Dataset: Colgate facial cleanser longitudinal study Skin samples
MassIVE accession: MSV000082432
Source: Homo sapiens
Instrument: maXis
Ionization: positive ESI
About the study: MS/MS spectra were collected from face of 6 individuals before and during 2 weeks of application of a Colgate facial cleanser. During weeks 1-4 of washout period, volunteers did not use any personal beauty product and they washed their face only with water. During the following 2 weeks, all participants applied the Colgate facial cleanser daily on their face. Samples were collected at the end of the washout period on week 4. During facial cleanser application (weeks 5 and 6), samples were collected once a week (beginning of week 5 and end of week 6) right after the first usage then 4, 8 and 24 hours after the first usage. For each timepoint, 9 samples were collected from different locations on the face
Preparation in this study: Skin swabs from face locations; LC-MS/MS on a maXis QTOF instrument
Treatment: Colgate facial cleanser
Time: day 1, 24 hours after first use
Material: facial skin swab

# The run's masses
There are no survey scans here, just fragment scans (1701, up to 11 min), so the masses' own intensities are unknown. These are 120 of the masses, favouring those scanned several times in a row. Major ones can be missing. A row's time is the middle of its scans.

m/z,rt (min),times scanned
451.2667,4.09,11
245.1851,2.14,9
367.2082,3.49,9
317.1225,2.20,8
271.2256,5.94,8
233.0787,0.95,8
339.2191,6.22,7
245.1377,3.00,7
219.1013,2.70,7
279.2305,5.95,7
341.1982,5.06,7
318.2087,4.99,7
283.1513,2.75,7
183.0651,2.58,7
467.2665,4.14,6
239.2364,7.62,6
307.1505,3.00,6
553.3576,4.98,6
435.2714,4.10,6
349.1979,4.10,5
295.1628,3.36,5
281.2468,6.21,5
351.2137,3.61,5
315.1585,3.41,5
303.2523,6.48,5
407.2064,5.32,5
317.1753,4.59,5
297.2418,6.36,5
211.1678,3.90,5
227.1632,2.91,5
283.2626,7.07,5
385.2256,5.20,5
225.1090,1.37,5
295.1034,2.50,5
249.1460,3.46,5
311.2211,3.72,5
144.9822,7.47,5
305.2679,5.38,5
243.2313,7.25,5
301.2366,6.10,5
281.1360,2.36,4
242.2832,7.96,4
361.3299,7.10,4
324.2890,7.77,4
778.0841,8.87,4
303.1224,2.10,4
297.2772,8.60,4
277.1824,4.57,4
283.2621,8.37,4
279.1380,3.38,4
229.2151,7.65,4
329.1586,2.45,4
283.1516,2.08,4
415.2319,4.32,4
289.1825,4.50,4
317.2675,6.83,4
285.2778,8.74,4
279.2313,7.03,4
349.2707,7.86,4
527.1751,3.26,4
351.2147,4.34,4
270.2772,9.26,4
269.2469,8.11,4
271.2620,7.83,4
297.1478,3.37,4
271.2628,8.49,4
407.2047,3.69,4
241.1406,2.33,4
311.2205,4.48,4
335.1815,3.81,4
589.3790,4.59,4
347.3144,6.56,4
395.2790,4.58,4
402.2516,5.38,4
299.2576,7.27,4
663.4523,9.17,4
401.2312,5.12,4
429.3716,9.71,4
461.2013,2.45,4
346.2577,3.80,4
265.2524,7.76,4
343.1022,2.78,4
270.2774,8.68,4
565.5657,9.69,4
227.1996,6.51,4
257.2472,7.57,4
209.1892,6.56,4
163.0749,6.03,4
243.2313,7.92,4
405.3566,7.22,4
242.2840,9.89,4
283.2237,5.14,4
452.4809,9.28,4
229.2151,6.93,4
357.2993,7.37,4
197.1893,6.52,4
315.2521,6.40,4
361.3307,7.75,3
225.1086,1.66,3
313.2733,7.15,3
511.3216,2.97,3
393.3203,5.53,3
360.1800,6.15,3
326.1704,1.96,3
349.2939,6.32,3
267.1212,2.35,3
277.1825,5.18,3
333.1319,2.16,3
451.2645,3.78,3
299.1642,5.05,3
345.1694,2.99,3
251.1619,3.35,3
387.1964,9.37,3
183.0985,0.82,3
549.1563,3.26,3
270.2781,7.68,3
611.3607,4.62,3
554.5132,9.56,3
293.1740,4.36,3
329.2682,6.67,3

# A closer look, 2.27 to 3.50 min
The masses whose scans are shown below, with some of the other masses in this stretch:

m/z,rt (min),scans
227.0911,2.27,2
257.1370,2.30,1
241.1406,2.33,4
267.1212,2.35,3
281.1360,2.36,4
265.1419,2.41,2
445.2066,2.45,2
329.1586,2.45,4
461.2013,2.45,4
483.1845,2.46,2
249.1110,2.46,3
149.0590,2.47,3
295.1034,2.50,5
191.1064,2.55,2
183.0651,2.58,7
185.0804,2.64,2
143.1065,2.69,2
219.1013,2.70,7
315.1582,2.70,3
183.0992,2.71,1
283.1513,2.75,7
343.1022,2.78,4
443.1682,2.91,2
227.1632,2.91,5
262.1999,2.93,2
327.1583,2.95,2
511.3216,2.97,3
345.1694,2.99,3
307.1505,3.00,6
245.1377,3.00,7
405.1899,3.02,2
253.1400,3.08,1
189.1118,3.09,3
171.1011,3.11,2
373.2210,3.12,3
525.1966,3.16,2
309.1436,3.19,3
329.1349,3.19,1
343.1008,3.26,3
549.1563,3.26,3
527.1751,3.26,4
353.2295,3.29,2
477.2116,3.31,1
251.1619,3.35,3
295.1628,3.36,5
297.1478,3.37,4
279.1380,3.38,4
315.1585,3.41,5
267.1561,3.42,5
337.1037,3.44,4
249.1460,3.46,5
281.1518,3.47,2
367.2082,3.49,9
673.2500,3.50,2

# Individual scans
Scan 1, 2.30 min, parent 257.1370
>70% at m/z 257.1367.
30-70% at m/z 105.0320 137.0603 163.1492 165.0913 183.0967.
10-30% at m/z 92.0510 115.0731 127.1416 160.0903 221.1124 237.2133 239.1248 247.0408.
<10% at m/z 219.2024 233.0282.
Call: Best ion formula, uncertain: C13H21O5+. This scan alone may not settle the call.

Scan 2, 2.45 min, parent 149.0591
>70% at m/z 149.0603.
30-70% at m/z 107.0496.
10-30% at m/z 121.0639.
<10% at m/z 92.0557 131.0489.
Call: Assigned ions: 131.0489 C9H7O+, 121.0639 C8H9O+, 107.0496 C7H7O+. C9H9O2+; most likely C9H8O2 as [M+H]+. No structure assigned. (p = 0.91).
Candidates for C9H8O2 [M+H]+, with the chance of each:
  15% 3,3a-dihydro-2H-indene-1,4-dione, O=C1CCC2C(=O)C=CC=C12
  7% 1H-isochromen-1-ol, OC1OC=Cc2ccccc21
  78% something else

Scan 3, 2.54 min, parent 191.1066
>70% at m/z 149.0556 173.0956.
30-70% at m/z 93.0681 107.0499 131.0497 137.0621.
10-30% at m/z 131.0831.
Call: Precursor loses H2O to 173.0956. By mass alone: 107.0499 C7H7O+.

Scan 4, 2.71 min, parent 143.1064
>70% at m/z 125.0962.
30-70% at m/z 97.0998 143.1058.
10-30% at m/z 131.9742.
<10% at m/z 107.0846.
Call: C8H15O2+; most likely C8H14O2 as [M+H]+. No structure assigned. (p = 0.96). Class: Lactones.
Candidates for C8H14O2 [M+H]+, with the chance of each:
  12% CCCC1CCCC(=O)O1
  11% gamma-Octanolactone, CCCCC1CCC(=O)O1
  3% Octane-2,3-dione, CCCCCC(=O)C(C)=O
  74% something else

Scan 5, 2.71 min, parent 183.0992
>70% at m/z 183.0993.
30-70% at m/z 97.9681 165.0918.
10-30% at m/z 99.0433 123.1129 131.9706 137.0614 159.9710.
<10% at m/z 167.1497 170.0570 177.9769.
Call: Likely inorganic or metal-containing ion. This scan alone may not settle the call. (p = 0.74)

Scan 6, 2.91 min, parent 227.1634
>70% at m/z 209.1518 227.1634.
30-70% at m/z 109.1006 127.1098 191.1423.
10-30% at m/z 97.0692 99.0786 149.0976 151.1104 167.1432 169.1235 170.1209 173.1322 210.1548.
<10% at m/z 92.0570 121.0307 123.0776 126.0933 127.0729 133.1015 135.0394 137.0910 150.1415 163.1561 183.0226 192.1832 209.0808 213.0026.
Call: C13H23O3+; most likely C13H22O3 as [M+H]+. No structure assigned. (p = 0.91)

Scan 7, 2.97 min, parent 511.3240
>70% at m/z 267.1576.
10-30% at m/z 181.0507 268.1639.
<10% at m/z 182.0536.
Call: The ion is C26H48NaO8+. (p = 0.98)

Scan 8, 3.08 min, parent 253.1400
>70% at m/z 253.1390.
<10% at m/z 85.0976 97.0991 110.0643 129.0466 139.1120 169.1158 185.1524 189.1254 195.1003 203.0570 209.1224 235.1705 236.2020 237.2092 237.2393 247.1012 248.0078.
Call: Best ion formula, uncertain: C12H22NaO4+. This scan alone may not settle the call.

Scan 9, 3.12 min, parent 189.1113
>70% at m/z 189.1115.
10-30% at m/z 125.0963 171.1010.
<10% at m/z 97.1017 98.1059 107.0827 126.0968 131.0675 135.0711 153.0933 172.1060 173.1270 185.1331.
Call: Putatively Azelaic acid (C9H16O4, [M+H]+): O=C(O)CCCCCCCC(=O)O. Belongs to Lipids and lipid-like molecules > Fatty Acyls.

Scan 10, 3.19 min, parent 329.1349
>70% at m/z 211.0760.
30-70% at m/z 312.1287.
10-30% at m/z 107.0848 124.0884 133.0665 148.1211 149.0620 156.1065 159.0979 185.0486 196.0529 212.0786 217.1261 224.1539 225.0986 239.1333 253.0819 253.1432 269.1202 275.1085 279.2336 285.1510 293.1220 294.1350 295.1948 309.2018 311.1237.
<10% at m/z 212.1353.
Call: Best ion formula, uncertain: C17H22NaO5+. Much of the strong signal is not assigned to this ion.

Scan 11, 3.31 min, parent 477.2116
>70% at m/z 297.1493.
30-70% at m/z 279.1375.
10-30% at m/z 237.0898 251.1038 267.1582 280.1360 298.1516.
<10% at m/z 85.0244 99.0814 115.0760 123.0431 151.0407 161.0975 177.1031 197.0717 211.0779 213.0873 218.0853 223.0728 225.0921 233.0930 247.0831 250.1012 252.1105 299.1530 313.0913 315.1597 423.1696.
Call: C25H33O9+; most likely C25H32O9 as [M+H]+. No structure assigned. (p = 0.95)

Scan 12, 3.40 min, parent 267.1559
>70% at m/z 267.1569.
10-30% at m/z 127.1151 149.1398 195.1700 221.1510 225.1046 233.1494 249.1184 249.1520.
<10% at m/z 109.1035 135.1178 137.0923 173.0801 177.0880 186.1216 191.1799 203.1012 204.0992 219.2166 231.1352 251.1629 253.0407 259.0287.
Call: Best ion formula, uncertain: C13H24NaO4+. This scan alone may not settle the call.

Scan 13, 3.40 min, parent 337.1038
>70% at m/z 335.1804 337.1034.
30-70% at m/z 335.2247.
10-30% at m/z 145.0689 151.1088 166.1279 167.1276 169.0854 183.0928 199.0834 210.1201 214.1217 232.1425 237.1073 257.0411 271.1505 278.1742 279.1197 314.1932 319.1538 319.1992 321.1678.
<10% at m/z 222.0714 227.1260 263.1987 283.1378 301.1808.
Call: Best ion formula, uncertain: C18H18NaO5+. Another ion of the same compound would help confirm this. Much of the strong signal is not assigned to this ion.

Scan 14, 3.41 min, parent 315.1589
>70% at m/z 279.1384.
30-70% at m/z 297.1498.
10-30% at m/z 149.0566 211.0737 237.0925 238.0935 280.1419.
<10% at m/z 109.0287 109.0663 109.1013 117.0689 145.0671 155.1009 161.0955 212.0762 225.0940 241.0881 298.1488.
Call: C19H23O4+; most likely C19H22O4 as [M+H]+. No structure assigned. This scan alone may not settle the call. (p = 0.78)

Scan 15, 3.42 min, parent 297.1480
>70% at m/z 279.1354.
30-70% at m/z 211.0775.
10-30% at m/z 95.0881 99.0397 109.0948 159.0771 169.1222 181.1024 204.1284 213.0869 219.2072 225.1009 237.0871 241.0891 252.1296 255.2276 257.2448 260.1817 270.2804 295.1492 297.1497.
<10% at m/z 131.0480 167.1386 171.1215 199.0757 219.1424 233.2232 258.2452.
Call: Elutes with scan 14, and together they fit one molecule, C19H22O4, as [M+H]+ there and [M+H-H2O]+ here. That would make the ion C19H21O3+.

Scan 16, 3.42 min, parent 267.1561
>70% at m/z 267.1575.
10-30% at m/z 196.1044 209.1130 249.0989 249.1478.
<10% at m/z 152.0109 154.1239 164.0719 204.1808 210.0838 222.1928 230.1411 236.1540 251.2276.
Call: The ion is C15H23O4+. This scan alone may not settle the call.

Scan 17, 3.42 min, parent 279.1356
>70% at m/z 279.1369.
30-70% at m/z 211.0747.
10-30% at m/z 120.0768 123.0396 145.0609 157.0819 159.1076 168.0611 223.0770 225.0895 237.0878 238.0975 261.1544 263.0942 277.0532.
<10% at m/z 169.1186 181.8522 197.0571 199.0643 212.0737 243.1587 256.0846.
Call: Best ion formula, uncertain: C19H19O2+. This scan alone may not settle the call.

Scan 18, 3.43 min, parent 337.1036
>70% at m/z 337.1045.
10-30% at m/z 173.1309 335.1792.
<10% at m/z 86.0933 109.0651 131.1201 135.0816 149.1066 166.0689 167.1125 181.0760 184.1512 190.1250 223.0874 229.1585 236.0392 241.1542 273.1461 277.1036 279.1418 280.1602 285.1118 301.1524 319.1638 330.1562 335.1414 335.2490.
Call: Best ion formula, uncertain: C18H18NaO5+. Another ion of the same compound would help confirm this.

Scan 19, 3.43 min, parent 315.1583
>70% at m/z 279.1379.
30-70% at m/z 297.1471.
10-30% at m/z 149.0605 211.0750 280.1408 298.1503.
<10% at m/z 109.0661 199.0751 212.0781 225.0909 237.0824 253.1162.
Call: C19H23O4+; most likely C19H22O4 as [M+H]+. No structure assigned. (p = 0.81).
Candidates for C19H22O4 [M+H]+, with the chance of each:
  14% Oc1ccc2cc1Oc1ccc(cc1)CCC(O)CC(O)CC2
  9% Oc1ccc2cc1-c1cc(ccc1O)CCC(O)CC(O)CC2
  77% something else

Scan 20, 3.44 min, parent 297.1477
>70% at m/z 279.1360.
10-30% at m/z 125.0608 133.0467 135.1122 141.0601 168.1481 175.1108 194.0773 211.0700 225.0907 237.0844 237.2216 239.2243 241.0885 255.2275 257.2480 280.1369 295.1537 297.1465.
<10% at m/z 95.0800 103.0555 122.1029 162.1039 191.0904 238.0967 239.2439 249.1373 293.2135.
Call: Appears at about the same time as scan 14, and together they fit one molecule, C19H22O4, as [M+H]+ there and [M+H-H2O]+ here. So this ion is probably C19H21O3+.

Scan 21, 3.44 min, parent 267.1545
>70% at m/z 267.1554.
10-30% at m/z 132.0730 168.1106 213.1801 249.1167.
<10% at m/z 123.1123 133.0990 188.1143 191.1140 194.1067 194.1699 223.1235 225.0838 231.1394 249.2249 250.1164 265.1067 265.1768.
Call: Best ion formula, uncertain: C13H24NaO4+. This scan alone may not settle the call.

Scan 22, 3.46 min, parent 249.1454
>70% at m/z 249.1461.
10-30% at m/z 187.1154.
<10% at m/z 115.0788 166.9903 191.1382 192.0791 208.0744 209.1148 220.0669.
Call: Best ion formula, uncertain: C13H22NaO3+. This scan alone may not settle the call.

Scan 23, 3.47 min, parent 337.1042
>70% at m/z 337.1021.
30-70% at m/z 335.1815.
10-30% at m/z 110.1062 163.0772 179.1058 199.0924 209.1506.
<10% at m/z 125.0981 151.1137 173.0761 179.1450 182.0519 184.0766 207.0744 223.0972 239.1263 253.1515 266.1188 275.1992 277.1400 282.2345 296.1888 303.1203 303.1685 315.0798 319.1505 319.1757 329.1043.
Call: The ion is C18H18NaO5+. Another ion of the same compound would help confirm this.

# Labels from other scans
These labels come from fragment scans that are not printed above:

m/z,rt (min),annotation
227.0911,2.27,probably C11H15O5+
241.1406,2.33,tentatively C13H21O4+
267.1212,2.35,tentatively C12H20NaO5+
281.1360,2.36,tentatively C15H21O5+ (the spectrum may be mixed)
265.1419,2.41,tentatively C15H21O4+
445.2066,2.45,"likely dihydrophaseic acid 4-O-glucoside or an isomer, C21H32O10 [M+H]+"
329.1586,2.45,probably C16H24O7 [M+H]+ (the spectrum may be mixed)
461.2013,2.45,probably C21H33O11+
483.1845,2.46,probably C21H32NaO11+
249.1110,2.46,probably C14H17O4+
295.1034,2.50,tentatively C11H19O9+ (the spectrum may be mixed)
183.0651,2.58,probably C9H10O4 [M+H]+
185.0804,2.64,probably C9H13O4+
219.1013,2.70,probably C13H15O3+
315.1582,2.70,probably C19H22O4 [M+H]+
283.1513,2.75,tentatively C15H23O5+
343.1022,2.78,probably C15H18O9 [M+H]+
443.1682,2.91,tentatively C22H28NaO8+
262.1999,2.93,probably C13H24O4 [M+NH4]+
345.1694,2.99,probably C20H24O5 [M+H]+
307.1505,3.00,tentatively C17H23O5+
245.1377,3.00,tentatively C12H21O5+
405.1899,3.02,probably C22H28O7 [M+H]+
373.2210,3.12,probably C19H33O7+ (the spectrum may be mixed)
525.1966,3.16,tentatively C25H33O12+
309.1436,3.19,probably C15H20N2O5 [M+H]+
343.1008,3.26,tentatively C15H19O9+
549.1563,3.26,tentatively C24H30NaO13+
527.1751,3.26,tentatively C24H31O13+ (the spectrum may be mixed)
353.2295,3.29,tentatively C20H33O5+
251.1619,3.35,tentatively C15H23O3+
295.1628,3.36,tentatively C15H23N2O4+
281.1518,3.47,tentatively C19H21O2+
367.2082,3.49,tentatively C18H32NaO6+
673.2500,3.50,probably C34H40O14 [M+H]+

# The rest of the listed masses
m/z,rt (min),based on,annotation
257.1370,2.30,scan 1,tentatively C13H21O5+
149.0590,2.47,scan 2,probably C9H8O2 [M+H]+
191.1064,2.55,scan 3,not assigned
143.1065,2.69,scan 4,probably C8H14O2 [M+H]+
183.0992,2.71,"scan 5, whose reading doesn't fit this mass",not assigned
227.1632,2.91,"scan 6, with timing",probably [M+H-H2O]+ of the molecule that gives 262.1999 (C13H24O4)
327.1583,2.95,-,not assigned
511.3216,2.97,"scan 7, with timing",probably [2M+Na]+ of the molecule that gives 262.1999 (C13H24O4)
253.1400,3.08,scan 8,tentatively C12H22NaO4+
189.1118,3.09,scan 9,"putatively Azelaic acid, C9H16O4 [M+H]+"
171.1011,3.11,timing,probably [M+H-H2O]+ of the molecule that gives 189.1118 (putatively Azelaic acid)
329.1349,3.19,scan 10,tentatively C17H22NaO5+ (the spectrum may be mixed)
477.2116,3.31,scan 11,probably C25H32O9 [M+H]+
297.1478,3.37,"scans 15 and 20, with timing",probably [M+H-H2O]+ of the molecule that gives 315.1585 (C19H22O4)
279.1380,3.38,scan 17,tentatively C19H19O2+
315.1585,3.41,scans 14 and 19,probably C19H22O4 [M+H]+
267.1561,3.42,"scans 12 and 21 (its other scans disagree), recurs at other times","tentatively C13H24NaO4+ (perhaps background, or a peak's tail)"
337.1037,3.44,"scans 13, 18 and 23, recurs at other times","tentatively C18H18NaO5+ (the spectrum may be mixed) (perhaps background, or a peak's tail)"
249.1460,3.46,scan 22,tentatively C13H22NaO3+

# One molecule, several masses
- At 2.93 min, 3 masses probably come from one molecule, C13H24O4: 262.1999 [M+NH4]+, 227.1632 [M+H-H2O]+ and 511.3216 [2M+Na]+.
- At 3.09 min, 2 masses probably come from one molecule, putatively Azelaic acid (C9H16O4): 189.1118 [M+H]+ and 171.1011 [M+H-H2O]+.
- At 3.41 min, 2 masses probably come from one molecule, C19H22O4: 315.1585 [M+H]+ and 297.1478 [M+H-H2O]+.